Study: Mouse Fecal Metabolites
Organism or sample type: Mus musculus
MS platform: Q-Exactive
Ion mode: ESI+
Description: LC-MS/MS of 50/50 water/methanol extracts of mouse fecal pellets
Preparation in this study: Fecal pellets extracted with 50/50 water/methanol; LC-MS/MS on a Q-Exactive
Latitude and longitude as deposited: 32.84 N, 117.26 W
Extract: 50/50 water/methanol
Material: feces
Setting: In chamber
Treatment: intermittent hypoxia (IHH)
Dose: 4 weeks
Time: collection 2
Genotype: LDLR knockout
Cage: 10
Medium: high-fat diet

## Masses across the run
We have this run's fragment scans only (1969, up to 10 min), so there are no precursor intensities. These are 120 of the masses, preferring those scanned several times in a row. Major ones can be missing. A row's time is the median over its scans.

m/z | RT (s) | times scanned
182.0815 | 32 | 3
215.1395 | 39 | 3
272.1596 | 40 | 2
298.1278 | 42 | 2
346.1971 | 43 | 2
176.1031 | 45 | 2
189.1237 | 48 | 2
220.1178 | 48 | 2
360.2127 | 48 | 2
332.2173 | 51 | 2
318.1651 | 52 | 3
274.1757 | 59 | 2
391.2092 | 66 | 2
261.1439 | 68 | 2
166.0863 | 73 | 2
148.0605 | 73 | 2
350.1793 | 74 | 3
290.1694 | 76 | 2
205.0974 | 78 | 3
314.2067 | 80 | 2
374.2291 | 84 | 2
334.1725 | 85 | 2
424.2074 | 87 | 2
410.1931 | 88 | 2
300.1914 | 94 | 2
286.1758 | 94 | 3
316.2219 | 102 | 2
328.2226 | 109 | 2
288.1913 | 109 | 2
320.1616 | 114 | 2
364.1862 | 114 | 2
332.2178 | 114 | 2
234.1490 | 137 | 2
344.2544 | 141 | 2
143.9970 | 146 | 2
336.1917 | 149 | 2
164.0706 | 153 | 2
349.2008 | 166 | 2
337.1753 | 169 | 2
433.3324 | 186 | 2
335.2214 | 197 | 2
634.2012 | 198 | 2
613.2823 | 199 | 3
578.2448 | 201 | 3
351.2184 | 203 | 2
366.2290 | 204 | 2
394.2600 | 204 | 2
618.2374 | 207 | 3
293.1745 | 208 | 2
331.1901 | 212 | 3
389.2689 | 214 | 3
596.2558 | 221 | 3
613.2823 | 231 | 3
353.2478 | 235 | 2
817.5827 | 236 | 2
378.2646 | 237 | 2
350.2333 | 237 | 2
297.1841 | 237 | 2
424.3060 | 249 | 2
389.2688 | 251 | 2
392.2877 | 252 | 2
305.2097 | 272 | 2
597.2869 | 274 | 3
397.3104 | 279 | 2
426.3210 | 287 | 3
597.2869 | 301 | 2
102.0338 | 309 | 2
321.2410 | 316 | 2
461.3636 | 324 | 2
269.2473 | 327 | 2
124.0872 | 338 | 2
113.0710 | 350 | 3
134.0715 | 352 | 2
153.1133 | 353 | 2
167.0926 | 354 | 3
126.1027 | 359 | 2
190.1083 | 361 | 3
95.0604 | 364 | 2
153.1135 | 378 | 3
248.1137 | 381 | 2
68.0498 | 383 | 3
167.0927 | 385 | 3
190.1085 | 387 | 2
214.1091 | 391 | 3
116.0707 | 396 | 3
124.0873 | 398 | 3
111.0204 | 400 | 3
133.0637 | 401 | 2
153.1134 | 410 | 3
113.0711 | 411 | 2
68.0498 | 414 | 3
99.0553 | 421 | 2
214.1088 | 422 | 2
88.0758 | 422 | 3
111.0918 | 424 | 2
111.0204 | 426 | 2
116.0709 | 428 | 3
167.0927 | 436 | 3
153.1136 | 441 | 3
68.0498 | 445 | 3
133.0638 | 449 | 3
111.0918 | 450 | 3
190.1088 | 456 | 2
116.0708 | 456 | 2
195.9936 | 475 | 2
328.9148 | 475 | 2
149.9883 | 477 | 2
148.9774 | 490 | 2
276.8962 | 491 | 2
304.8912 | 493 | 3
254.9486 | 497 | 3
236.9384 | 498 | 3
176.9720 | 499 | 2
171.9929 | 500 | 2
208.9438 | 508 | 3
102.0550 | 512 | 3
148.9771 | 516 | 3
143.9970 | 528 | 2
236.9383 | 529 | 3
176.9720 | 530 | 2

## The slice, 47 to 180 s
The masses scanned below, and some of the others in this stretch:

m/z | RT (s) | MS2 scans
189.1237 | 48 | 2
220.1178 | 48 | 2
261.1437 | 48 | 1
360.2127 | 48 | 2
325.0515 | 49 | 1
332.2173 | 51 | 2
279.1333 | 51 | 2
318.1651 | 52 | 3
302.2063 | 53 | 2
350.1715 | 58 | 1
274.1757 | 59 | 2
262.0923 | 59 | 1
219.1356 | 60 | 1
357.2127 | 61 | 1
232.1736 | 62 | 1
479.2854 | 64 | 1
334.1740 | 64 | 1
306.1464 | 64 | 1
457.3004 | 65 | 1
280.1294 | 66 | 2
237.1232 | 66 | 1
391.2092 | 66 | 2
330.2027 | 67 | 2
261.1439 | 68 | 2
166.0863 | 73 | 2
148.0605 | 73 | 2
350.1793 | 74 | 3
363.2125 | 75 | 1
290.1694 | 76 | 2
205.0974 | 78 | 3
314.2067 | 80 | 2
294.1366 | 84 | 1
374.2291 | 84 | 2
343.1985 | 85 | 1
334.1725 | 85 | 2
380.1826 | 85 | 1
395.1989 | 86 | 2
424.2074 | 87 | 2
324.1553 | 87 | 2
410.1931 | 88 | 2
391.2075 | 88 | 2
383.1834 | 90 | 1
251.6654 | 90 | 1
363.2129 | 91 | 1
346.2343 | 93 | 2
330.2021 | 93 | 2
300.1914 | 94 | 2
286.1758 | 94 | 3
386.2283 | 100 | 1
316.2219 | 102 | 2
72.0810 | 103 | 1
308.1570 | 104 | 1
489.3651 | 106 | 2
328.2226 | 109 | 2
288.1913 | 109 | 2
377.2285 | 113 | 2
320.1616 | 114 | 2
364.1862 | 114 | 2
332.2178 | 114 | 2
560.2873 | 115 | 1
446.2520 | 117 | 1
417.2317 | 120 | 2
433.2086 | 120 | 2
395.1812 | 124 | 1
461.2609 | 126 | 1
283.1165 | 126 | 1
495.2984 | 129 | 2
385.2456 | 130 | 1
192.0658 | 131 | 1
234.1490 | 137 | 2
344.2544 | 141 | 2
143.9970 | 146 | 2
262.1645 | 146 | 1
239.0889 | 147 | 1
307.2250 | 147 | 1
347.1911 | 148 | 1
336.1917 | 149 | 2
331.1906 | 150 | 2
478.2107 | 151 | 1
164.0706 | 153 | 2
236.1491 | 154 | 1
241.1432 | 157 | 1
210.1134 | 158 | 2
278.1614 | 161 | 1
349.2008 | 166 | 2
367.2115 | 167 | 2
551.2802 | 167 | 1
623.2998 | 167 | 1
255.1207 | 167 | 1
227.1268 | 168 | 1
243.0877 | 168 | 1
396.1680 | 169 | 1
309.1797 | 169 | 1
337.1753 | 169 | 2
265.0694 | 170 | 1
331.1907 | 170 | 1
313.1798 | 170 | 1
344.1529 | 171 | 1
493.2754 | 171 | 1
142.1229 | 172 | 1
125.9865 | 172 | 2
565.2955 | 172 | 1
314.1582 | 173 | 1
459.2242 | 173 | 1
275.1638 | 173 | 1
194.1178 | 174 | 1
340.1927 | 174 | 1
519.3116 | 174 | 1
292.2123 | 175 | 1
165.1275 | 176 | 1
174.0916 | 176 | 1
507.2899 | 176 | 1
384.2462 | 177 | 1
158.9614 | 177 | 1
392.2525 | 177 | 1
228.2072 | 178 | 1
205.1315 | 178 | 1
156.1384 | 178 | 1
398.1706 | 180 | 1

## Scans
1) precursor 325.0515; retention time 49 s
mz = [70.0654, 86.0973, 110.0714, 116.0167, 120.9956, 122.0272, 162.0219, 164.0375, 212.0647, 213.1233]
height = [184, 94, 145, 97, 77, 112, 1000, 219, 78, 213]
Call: [M+H]+ of C10H16N2O6S2. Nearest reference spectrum N,N'-Diacetyl-L-cystine, CC(=O)NC(CSSCC(NC(C)=O)C(=O)O)C(=O)O; the fit is partial, so an isomer is as likely. Belongs to Carboxylic acids and derivatives.
Peak formulas, by exact mass:
- 116.0167: C4H6NOS+
- 120.9956: C3H5O3S+
- 122.0272: C3H8NO2S+
- 162.0219: C5H8NO3S+
- 164.0375: C5H10NO3S+

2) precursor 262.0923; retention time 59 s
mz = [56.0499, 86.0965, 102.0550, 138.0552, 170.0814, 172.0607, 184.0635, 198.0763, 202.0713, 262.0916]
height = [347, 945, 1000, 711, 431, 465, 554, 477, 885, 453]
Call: The ion is C10H16NO7+. Class: Carboxylic acids and derivatives.
Peak formulas, by exact mass:
- 56.0499: C3H6N+
- 86.0965: C5H12N+
- 102.0550: C4H8NO2+
- 138.0552: C7H8NO2+
- 170.0814: C8H12NO3+
- 172.0607: C7H10NO4+
- 198.0763: C9H12NO4+
- 202.0713: C8H12NO5+
- 262.0916: C10H16NO7+ precursor

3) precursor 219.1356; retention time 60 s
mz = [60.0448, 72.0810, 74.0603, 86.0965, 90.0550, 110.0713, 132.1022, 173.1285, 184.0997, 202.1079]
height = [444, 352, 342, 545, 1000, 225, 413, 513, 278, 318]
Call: [M+H]+ of C9H18N2O4; a weak lead is Serylleucine, CC(C)CC(NC(=O)C(N)CO)C(=O)O or something close to it. Class: Carboxylic acids and derivatives.
Candidates for C9H18N2O4 [M+H]+, with the chance of each:
- 0.19 Serylleucine, CC(C)CC(NC(=O)C(N)CO)C(=O)O
- 0.19 Ser-Ile, CCC(C)C(NC(=O)C(N)CO)C(=O)O
- 0.62 something else
Peak formulas, by exact mass:
- 60.0448: C2H6NO+
- 72.0810: C4H10N+
- 74.0603: C3H8NO+
- 86.0965: C5H12N+
- 90.0550: C3H8NO2+
- 132.1022: C6H14NO2+
- 173.1285: C8H17N2O2+
- 202.1079: C9H16NO4+

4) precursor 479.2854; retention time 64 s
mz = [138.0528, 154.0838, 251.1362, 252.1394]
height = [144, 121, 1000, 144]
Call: The ion is C22H40N4NaO6+. Class: Carboxylic acids and derivatives.
Peak formulas, by exact mass:
- 138.0528: C5H9NNaO2+
- 154.0838: C6H13NNaO2+

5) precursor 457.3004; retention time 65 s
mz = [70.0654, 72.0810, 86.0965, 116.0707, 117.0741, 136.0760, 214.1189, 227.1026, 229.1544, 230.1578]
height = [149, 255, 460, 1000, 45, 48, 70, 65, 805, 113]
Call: The ion is C22H41N4O6+. Class: Carboxylic acids and derivatives.
Peak formulas, by exact mass:
- 70.0654: C4H8N+
- 72.0810: C4H10N+
- 86.0965: C5H12N+
- 116.0707: C5H10NO2+
- 136.0760: C8H10NO+
- 214.1189: C9H16N3O3+
- 227.1026: C10H15N2O4+
- 229.1544: C11H21N2O3+

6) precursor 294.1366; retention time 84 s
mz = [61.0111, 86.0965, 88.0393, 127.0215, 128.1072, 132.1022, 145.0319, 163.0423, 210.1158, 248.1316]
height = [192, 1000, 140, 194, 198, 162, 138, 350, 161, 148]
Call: Ion C12H24NO5S+; neutral C12H23NO5S, RDBE 2; structure open.
Peak formulas, by exact mass:
- 61.0111: C2H5S+
- 86.0965: C5H12N+
- 88.0393: C3H6NO2+
- 127.0215: C6H7OS+
- 128.1072: C7H14NO+
- 132.1022: C6H14NO2+
- 145.0319: C6H9O2S+
- 163.0423: C6H11O3S+
- 210.1158: C8H20NO3S+
- 248.1316: C11H22NO3S+

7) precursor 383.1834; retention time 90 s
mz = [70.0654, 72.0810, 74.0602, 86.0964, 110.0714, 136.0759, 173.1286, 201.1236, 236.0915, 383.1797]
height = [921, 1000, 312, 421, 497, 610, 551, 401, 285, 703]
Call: Fragments with one fitting formula: 86.0964 C5H12N+, 74.0602 C3H8NO+, 72.0810 C4H10N+, 70.0654 C4H8N+. Commonly read as 86.0964 (leucine or isoleucine immonium), 70.0654 (proline immonium), though other structures fit. No formula scored well. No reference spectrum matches.

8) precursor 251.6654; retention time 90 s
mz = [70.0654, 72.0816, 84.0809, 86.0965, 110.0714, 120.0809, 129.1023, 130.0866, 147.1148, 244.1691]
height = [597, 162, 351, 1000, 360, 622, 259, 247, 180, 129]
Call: No formula scored well. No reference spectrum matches.

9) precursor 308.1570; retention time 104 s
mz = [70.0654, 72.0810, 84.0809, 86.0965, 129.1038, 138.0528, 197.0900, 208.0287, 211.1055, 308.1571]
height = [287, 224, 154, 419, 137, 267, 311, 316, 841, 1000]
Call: Ion C13H23N3NaO4+, likely [M+Na]+ of C13H23N3O4; structure open.
Peak formulas, by exact mass:
- 70.0654: C4H8N+
- 72.0810: C4H10N+
- 84.0809: C5H10N+
- 86.0965: C5H12N+
- 138.0528: C5H9NNaO2+
- 197.0900: C7H14N2NaO3+
- 211.1055: C8H16N2NaO3+
- 308.1571: C13H23N3NaO4+ precursor

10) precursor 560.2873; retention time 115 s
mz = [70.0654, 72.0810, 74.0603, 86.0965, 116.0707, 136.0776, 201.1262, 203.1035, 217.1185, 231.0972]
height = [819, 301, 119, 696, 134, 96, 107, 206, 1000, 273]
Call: Fragments with one fitting formula: 116.0707 C5H10NO2+, 86.0965 C5H12N+, 74.0603 C3H8NO+, 72.0810 C4H10N+, 70.0654 C4H8N+. Commonly read as 86.0965 (leucine or isoleucine immonium), 70.0654 (proline immonium), though other structures fit. No formula scored well. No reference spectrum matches.

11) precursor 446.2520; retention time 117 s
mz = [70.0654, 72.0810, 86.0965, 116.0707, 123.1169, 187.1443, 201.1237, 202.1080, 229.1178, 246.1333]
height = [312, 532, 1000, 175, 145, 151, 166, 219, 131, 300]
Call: Fragments with one fitting formula: 123.1169 C9H15+, 116.0707 C5H10NO2+, 86.0965 C5H12N+, 72.0810 C4H10N+, 70.0654 C4H8N+. Commonly read as 86.0965 (leucine or isoleucine immonium), 70.0654 (proline immonium), though other structures fit. No formula scored well. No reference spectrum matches.

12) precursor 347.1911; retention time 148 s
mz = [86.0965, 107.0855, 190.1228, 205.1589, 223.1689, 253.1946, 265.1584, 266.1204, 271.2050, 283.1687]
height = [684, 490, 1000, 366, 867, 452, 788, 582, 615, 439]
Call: Fragments with one fitting formula: 107.0855 C8H11+, 86.0965 C5H12N+. Commonly read as 86.0965 (leucine or isoleucine immonium), though other structures fit. No formula scored well. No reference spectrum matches.

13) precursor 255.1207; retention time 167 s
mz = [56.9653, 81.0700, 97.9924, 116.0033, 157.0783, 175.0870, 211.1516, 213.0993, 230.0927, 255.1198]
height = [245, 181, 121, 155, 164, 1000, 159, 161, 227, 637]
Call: Fragments with one fitting formula: 81.0700 C6H9+. No formula scored well. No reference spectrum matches.

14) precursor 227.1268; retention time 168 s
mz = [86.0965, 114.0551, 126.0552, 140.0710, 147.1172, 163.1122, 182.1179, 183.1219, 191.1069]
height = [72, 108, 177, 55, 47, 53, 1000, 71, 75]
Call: The ion is C12H19O4+. A better scan would help confirm this. Much of the strong signal is not assigned to this ion.

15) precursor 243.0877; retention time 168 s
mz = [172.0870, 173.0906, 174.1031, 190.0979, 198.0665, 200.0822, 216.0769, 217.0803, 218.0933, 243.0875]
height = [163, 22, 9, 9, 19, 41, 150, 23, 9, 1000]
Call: lumichrome, C12H10N4O2, [M+H]+, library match (level 2). SMILES [nH]1c(=O)[nH]c(=O)c2nc3cc(C)c(C)cc3nc12. (Organoheterocyclic compounds / Pteridines and derivatives).
Peak formulas, by exact mass:
- 172.0870: C10H10N3+
- 198.0665: C11H8N3O+
- 200.0822: C11H10N3O+
- 216.0769: C11H10N3O2+
- 243.0875: C12H11N4O2+ precursor

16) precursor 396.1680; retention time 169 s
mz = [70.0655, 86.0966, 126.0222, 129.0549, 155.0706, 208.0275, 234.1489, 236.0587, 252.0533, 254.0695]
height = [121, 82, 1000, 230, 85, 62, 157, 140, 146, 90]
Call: Fragments with one fitting formula: 86.0966 C5H12N+, 70.0655 C4H8N+. Candidate ion formulas, none certain: C16H30NO8S+ 0.48. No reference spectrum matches.

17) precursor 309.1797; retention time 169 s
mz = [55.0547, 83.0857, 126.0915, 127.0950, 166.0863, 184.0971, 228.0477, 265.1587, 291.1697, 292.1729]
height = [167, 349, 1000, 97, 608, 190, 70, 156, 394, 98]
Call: Precursor loses H2O to 291.1697. Candidate ion formulas, none certain: C16H25N2O4+ 0.83. The first would be C16H24N2O4 as [M+H]+. Assuming C16H25N2O4+: fragment formulas: 291.1697 C16H23N2O3+, 184.0971 C9H14NO3+, 166.0863 C9H12NO2+, 126.0915 C7H12NO+, 83.0857 C6H11+, 55.0547 C4H7+. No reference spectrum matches.

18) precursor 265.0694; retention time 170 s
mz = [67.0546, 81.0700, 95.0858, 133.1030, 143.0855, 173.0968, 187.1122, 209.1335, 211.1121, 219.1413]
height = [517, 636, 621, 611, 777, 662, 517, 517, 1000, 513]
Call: Appears at about the same time as scan 15, and together they fit one molecule, C12H10N4O2, as [M+H]+ there and [M+Na]+ here. From this scan alone: Fragments with one fitting formula: 95.0858 C7H11+, 81.0700 C6H9+, 67.0546 C5H7+. No formula scored well. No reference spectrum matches.

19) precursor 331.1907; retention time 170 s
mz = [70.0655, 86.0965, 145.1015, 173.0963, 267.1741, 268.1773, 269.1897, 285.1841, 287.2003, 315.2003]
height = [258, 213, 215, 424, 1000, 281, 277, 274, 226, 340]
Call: Precursor loses CO2 to 287.2003, CH2O2 to 285.1841, CH2O2 + H2O to 267.1741. Fragments with one fitting formula: 145.1015 C11H13+, 86.0965 C5H12N+, 70.0655 C4H8N+. Commonly read as 86.0965 (leucine or isoleucine immonium), 70.0655 (proline immonium), though other structures fit. No formula scored well. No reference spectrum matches.

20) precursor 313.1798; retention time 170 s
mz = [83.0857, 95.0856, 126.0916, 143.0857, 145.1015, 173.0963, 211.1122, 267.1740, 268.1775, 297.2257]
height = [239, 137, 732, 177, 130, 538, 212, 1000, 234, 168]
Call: The ion is C20H25O3+. A better scan would help confirm this.
Peak formulas, by exact mass:
- 83.0857: C6H11+
- 95.0856: C7H11+
- 143.0857: C11H11+
- 145.1015: C11H13+
- 173.0963: C12H13O+
- 211.1122: C15H15O+
- 267.1740: C19H23O+

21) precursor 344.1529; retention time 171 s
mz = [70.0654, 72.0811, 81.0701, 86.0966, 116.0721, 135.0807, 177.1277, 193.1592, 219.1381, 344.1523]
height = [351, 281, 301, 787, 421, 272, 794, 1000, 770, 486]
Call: Ion C16H26NO5S+, likely [M+H]+ of C16H25NO5S; structure open.
Peak formulas, by exact mass:
- 70.0654: C4H8N+
- 72.0811: C4H10N+
- 81.0701: C6H9+
- 86.0966: C5H12N+
- 135.0807: C9H11O+
- 177.1277: C12H17O+
- 193.1592: C13H21O+
- 219.1381: C14H19O2+
- 344.1523: C16H26NO5S+ precursor

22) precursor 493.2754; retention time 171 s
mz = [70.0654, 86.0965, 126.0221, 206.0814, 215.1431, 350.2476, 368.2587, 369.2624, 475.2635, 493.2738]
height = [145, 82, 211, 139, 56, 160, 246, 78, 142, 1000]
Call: Precursor loses H2O to 475.2635. Fragments with one fitting formula: 86.0965 C5H12N+, 70.0654 C4H8N+. Commonly read as 86.0965 (leucine or isoleucine immonium), 70.0654 (proline immonium), though other structures fit. Candidate ion formulas, none certain: C26H41N2O5S+ 0.13. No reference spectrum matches.

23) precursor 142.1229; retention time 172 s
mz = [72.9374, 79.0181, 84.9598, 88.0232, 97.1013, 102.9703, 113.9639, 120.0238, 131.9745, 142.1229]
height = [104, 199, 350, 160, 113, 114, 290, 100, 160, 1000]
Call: Tentative composition C8H16NO+. Another ion of the same compound would help confirm this. Much of the strong signal is not assigned to this ion.

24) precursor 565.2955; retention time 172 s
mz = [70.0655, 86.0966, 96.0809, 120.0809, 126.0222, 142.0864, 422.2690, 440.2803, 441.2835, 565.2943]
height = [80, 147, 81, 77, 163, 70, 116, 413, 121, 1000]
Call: Fragments with one fitting formula: 120.0809 C8H10N+, 96.0809 C6H10N+, 86.0966 C5H12N+, 70.0655 C4H8N+. Commonly read as 120.0809 (phenylalanine immonium), 86.0966 (leucine or isoleucine immonium), 70.0655 (proline immonium), though other structures fit. Candidate ion formulas, none certain: C29H45N2O7S+ 0.20. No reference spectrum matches.

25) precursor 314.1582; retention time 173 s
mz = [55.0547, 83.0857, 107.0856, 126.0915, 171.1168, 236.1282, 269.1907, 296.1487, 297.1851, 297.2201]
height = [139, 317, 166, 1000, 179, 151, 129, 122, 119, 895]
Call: Precursor loses H2O to 296.1487. Fragments with one fitting formula: 171.1168 C13H15+, 107.0856 C8H11+, 83.0857 C6H11+, 55.0547 C4H7+. No formula scored well. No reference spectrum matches.

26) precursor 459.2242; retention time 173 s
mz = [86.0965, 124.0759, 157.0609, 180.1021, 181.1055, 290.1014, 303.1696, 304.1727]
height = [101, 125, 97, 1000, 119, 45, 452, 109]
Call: Fragments with one fitting formula: 157.0609 C6H9N2O3+, 86.0965 C5H12N+. Candidate ion formulas, none certain: C23H31N4O6+ 0.13. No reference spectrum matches.

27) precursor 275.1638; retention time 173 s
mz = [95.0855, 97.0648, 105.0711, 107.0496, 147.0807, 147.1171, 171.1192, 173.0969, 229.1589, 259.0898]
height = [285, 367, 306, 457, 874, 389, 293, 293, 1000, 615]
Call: Precursor loses CH2O2 to 229.1589. Fragments with one fitting formula: 147.1171 C11H15+, 107.0496 C7H7O+, 95.0855 C7H11+. No formula scored well. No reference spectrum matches.

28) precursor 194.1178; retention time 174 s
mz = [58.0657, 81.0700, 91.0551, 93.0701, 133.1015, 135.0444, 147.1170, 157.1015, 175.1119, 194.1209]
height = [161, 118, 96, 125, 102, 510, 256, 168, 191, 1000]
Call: Precursor loses C3H9N to 135.0444. Fragments with one fitting formula: 147.1170 C11H15+, 133.1015 C10H13+, 93.0701 C7H9+, 91.0551 C7H7+, 81.0700 C6H9+, 58.0657 C3H8N+. Commonly read as 91.0551 (benzyl or tropylium), though other structures fit. No formula scored well. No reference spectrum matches.

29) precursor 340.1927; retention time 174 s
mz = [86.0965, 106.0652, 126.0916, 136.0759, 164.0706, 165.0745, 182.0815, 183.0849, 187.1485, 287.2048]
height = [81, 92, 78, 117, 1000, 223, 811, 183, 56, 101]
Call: Fragments with one fitting formula: 106.0652 C7H8N+, 86.0965 C5H12N+. Candidate ion formulas, none certain: C18H30NO3S+ 0.21. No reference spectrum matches.

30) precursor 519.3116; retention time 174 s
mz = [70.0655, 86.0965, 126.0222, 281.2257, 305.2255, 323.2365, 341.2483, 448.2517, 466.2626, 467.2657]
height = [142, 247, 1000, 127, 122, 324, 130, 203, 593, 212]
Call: Tentative composition C25H47N2O7S+.
Candidates for C25H43NO7S [M+NH4]+, with the chance of each:
- 0.11 CC(CC(=O)NCCS(=O)(=O)O)C1CCC2C3C(O)C(O)C4CC(O)CCC4(C)C3CCC12C (in silico)
- 0.89 something else
Peak formulas, by exact mass:
- 70.0655: C4H8N+
- 86.0965: C5H12N+
- 126.0222: C2H8NO3S+
- 281.2257: C21H29+
- 341.2483: C23H33O2+
- 448.2517: C25H38NO4S+
- 466.2626: C25H40NO5S+

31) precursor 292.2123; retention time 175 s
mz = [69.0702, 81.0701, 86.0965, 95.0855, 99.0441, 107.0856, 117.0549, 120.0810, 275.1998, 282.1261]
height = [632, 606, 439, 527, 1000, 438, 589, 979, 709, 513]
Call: Tentative composition C14H30NO5+. Another ion of the same compound would help confirm this.
Peak formulas, by exact mass:
- 69.0702: C5H9+
- 81.0701: C6H9+
- 86.0965: C5H12N+
- 95.0855: C7H11+
- 99.0441: C5H7O2+
- 107.0856: C8H11+
- 117.0549: C5H9O3+
- 120.0810: C8H10N+

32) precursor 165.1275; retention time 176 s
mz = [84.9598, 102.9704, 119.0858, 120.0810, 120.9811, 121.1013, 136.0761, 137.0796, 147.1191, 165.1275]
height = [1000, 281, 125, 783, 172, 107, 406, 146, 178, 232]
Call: Precursor loses C2H6O to 119.0858. Fragments with one fitting formula: 121.1013 C9H13+, 120.0810 C8H10N+, 119.0858 C9H11+. Commonly read as 120.0810 (phenylalanine immonium), though other structures fit. No formula scored well. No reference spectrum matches.

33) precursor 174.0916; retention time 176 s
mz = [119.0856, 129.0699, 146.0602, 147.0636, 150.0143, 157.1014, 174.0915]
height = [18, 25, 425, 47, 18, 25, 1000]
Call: Ion C11H12NO+, likely [M+H]+ of C11H11NO; structure open.
Peak formulas, by exact mass:
- 119.0856: C9H11+
- 129.0699: C10H9+
- 146.0602: C9H8NO+
- 174.0915: C11H12NO+ precursor

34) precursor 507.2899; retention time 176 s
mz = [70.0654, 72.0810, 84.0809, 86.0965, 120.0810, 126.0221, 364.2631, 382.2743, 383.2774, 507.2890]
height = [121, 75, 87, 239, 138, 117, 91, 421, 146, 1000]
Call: Fragments with one fitting formula: 120.0810 C8H10N+, 86.0965 C5H12N+, 84.0809 C5H10N+, 72.0810 C4H10N+, 70.0654 C4H8N+. Commonly read as 120.0810 (phenylalanine immonium), 86.0965 (leucine or isoleucine immonium), 84.0809 (lysine or pipecolate immonium), though other structures fit. No formula scored well. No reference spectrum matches.

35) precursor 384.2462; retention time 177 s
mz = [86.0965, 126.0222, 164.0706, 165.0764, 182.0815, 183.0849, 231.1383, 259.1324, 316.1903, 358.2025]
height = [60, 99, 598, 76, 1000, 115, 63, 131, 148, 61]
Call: Fragments with one fitting formula: 86.0965 C5H12N+. No formula scored well. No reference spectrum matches.

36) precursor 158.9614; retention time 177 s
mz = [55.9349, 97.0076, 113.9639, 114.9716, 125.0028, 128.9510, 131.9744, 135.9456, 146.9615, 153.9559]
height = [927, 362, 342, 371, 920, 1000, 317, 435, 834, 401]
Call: Likely salt cluster ion.

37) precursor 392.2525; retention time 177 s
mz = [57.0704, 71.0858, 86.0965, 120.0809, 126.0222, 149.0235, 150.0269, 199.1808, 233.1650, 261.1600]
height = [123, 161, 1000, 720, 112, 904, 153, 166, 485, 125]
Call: Ion C21H34N3O4+, likely [M+H]+ of C21H33N3O4; structure open. Class: Polypeptides.
Candidates for C21H33N3O4 [M+H]+, with the chance of each:
- 0.04 Phe-Leu-Ile, CCC(C)C(NC(=O)C(CC(C)C)NC(=O)C(N)Cc1ccccc1)C(=O)O
- 0.04 Phe-Ile-Leu, CCC(C)C(NC(=O)C(N)Cc1ccccc1)C(=O)NC(CC(C)C)C(=O)O
- 0.04 Ile-Phe-Ile, CCC(C)C(N)C(=O)NC(Cc1ccccc1)C(=O)NC(C(=O)O)C(C)CC
- 0.04 Leu-Phe-Leu, CC(C)CC(N)C(=O)NC(Cc1ccccc1)C(=O)NC(CC(C)C)C(=O)O
- 0.84 something else
Peak formulas, by exact mass:
- 57.0704: C4H9+
- 71.0858: C5H11+
- 86.0965: C5H12N+
- 120.0809: C8H10N+
- 149.0235: C8H5O3+
- 199.1808: C11H23N2O+
- 233.1650: C14H21N2O+
- 261.1600: C15H21N2O2+

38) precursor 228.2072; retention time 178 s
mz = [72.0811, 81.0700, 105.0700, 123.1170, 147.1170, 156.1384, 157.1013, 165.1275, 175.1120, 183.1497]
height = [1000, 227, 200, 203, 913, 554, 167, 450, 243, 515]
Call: Tentative composition C12H26N3O+. This spectrum alone may not be enough to confirm it.
Peak formulas, by exact mass:
- 72.0811: C4H10N+
- 81.0700: C6H9+
- 105.0700: C8H9+
- 123.1170: C9H15+
- 156.1384: C9H18NO+
- 183.1497: C10H19N2O+

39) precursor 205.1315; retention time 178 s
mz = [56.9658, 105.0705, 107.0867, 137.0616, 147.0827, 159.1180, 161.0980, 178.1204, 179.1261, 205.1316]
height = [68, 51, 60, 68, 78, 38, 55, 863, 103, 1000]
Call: Tentative composition C10H18N2NaO+. A better scan would help confirm this.
Peak formulas, by exact mass:
- 105.0705: C8H9+
- 178.1204: C9H17NNaO+
- 205.1316: C10H18N2NaO+ precursor

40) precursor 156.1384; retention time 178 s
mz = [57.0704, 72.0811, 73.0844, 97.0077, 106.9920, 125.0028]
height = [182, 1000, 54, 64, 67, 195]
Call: Ion C9H18NO+, likely [M+H]+ of C9H17NO; structure open.
Peak formulas, by exact mass:
- 57.0704: C4H9+
- 72.0811: C4H10N+

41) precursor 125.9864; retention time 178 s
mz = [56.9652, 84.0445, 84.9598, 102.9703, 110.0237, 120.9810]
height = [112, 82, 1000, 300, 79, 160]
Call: Probably not a sample metabolite as such: calcium adduct ion, CaC3H4NO2+.

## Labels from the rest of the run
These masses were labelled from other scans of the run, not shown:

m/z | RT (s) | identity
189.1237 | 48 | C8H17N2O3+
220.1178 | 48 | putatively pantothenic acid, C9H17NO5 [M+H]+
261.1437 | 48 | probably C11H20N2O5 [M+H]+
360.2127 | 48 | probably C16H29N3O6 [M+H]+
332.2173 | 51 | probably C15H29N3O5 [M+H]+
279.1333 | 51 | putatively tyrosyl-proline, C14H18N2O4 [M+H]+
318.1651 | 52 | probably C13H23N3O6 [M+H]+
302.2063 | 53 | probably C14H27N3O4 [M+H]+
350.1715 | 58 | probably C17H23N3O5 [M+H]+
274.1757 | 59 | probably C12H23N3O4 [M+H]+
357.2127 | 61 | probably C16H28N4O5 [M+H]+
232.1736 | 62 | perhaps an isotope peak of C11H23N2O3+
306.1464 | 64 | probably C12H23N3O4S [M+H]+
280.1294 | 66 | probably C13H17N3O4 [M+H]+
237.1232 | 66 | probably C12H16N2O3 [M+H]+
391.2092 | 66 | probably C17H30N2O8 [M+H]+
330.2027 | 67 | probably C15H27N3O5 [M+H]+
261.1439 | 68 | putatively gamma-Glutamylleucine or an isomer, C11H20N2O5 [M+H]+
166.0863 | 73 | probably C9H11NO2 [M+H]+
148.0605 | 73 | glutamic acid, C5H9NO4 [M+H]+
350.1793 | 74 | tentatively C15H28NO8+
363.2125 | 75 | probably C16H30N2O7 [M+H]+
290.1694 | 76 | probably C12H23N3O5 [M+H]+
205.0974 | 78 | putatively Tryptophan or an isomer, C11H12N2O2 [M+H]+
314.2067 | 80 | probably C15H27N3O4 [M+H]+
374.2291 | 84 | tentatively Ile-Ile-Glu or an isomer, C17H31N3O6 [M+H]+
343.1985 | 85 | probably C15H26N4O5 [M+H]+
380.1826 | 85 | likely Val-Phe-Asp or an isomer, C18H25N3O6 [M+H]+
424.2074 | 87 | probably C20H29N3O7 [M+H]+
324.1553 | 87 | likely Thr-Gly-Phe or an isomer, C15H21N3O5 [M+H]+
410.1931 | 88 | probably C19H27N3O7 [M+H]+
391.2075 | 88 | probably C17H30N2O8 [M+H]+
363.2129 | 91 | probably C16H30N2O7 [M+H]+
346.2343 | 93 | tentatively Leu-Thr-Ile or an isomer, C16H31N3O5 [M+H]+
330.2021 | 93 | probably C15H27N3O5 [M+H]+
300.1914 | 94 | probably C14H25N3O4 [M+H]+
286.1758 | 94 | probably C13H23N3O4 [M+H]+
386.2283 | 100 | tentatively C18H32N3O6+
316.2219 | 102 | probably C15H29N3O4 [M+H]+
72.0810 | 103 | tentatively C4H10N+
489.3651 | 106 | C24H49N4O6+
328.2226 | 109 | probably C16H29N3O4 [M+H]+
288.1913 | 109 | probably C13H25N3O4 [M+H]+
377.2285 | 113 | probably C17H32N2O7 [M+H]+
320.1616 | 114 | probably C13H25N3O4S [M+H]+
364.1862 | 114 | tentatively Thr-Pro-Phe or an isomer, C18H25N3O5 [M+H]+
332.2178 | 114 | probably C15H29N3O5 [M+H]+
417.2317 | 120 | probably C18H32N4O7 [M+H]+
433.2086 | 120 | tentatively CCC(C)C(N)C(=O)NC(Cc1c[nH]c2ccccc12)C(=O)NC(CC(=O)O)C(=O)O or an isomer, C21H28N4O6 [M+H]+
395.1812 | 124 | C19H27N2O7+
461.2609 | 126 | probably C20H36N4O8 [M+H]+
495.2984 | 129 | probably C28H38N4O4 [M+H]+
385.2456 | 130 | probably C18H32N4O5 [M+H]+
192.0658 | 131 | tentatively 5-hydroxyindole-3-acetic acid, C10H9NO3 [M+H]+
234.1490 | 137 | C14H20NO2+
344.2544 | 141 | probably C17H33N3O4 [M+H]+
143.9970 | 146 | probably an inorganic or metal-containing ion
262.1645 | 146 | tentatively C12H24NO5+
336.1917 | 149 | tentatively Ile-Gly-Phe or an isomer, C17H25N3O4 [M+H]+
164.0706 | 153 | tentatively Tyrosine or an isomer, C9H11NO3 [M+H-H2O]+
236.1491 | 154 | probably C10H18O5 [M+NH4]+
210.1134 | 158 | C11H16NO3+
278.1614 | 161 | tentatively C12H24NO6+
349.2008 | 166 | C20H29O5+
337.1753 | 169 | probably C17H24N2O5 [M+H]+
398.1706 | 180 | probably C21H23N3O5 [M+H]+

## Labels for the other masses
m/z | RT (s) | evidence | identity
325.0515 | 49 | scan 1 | tentatively N,N'-Diacetyl-L-cystine or an isomer, C10H16N2O6S2 [M+H]+
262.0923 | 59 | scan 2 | C10H16NO7+
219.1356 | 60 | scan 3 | tentatively Serylleucine or an isomer, C9H18N2O4 [M+H]+
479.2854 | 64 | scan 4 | C22H40N4NaO6+
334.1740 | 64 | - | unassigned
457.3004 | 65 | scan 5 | C22H41N4O6+
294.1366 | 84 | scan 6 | C12H24NO5S+
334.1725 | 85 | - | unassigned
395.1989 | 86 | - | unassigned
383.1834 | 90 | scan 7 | unassigned
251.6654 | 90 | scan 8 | unassigned
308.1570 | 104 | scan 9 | probably C13H23N3O4 [M+Na]+
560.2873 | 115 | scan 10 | unassigned
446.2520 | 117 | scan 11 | unassigned
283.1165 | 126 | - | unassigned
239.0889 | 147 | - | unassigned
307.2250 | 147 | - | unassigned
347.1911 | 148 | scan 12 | unassigned
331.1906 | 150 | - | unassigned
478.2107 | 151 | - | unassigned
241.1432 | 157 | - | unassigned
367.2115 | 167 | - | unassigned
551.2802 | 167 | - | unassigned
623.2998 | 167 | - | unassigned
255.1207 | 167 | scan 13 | unassigned
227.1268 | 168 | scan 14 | probably C12H19O4+ (the spectrum may be mixed)
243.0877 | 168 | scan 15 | putatively lumichrome, C12H10N4O2 [M+H]+
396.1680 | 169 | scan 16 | unassigned
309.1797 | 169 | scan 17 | unassigned
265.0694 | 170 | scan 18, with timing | probably [M+Na]+ of the molecule that gives 243.0877 (putatively lumichrome)
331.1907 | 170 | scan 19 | unassigned
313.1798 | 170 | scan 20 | probably C20H25O3+
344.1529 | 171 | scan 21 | probably C16H25NO5S [M+H]+
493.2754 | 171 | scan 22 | unassigned
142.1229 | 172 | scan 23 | tentatively C8H16NO+ (the spectrum may be mixed)
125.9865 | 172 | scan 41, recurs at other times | probably a calcium adduct ion (perhaps background, or a peak's tail)
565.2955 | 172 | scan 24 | unassigned
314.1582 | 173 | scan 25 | unassigned
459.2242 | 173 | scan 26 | unassigned
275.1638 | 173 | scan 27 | unassigned
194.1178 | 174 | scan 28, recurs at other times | unassigned (perhaps background, or a peak's tail)
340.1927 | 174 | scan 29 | unassigned
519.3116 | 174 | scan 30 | tentatively C25H47N2O7S+
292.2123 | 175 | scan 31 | tentatively C14H30NO5+
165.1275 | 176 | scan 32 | unassigned
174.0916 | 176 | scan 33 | probably C11H11NO [M+H]+
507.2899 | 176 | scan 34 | unassigned
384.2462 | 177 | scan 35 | unassigned
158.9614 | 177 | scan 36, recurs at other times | probably a salt cluster ion (perhaps background, or a peak's tail)
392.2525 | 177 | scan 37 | probably C21H33N3O4 [M+H]+
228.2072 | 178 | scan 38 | tentatively C12H26N3O+
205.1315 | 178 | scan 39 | tentatively C10H18N2NaO+
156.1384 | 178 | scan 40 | probably C9H17NO [M+H]+

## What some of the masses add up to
- At 168 s, 2 masses probably come from one molecule, putatively lumichrome (C12H10N4O2): 243.0877 [M+H]+ and 265.0694 [M+Na]+.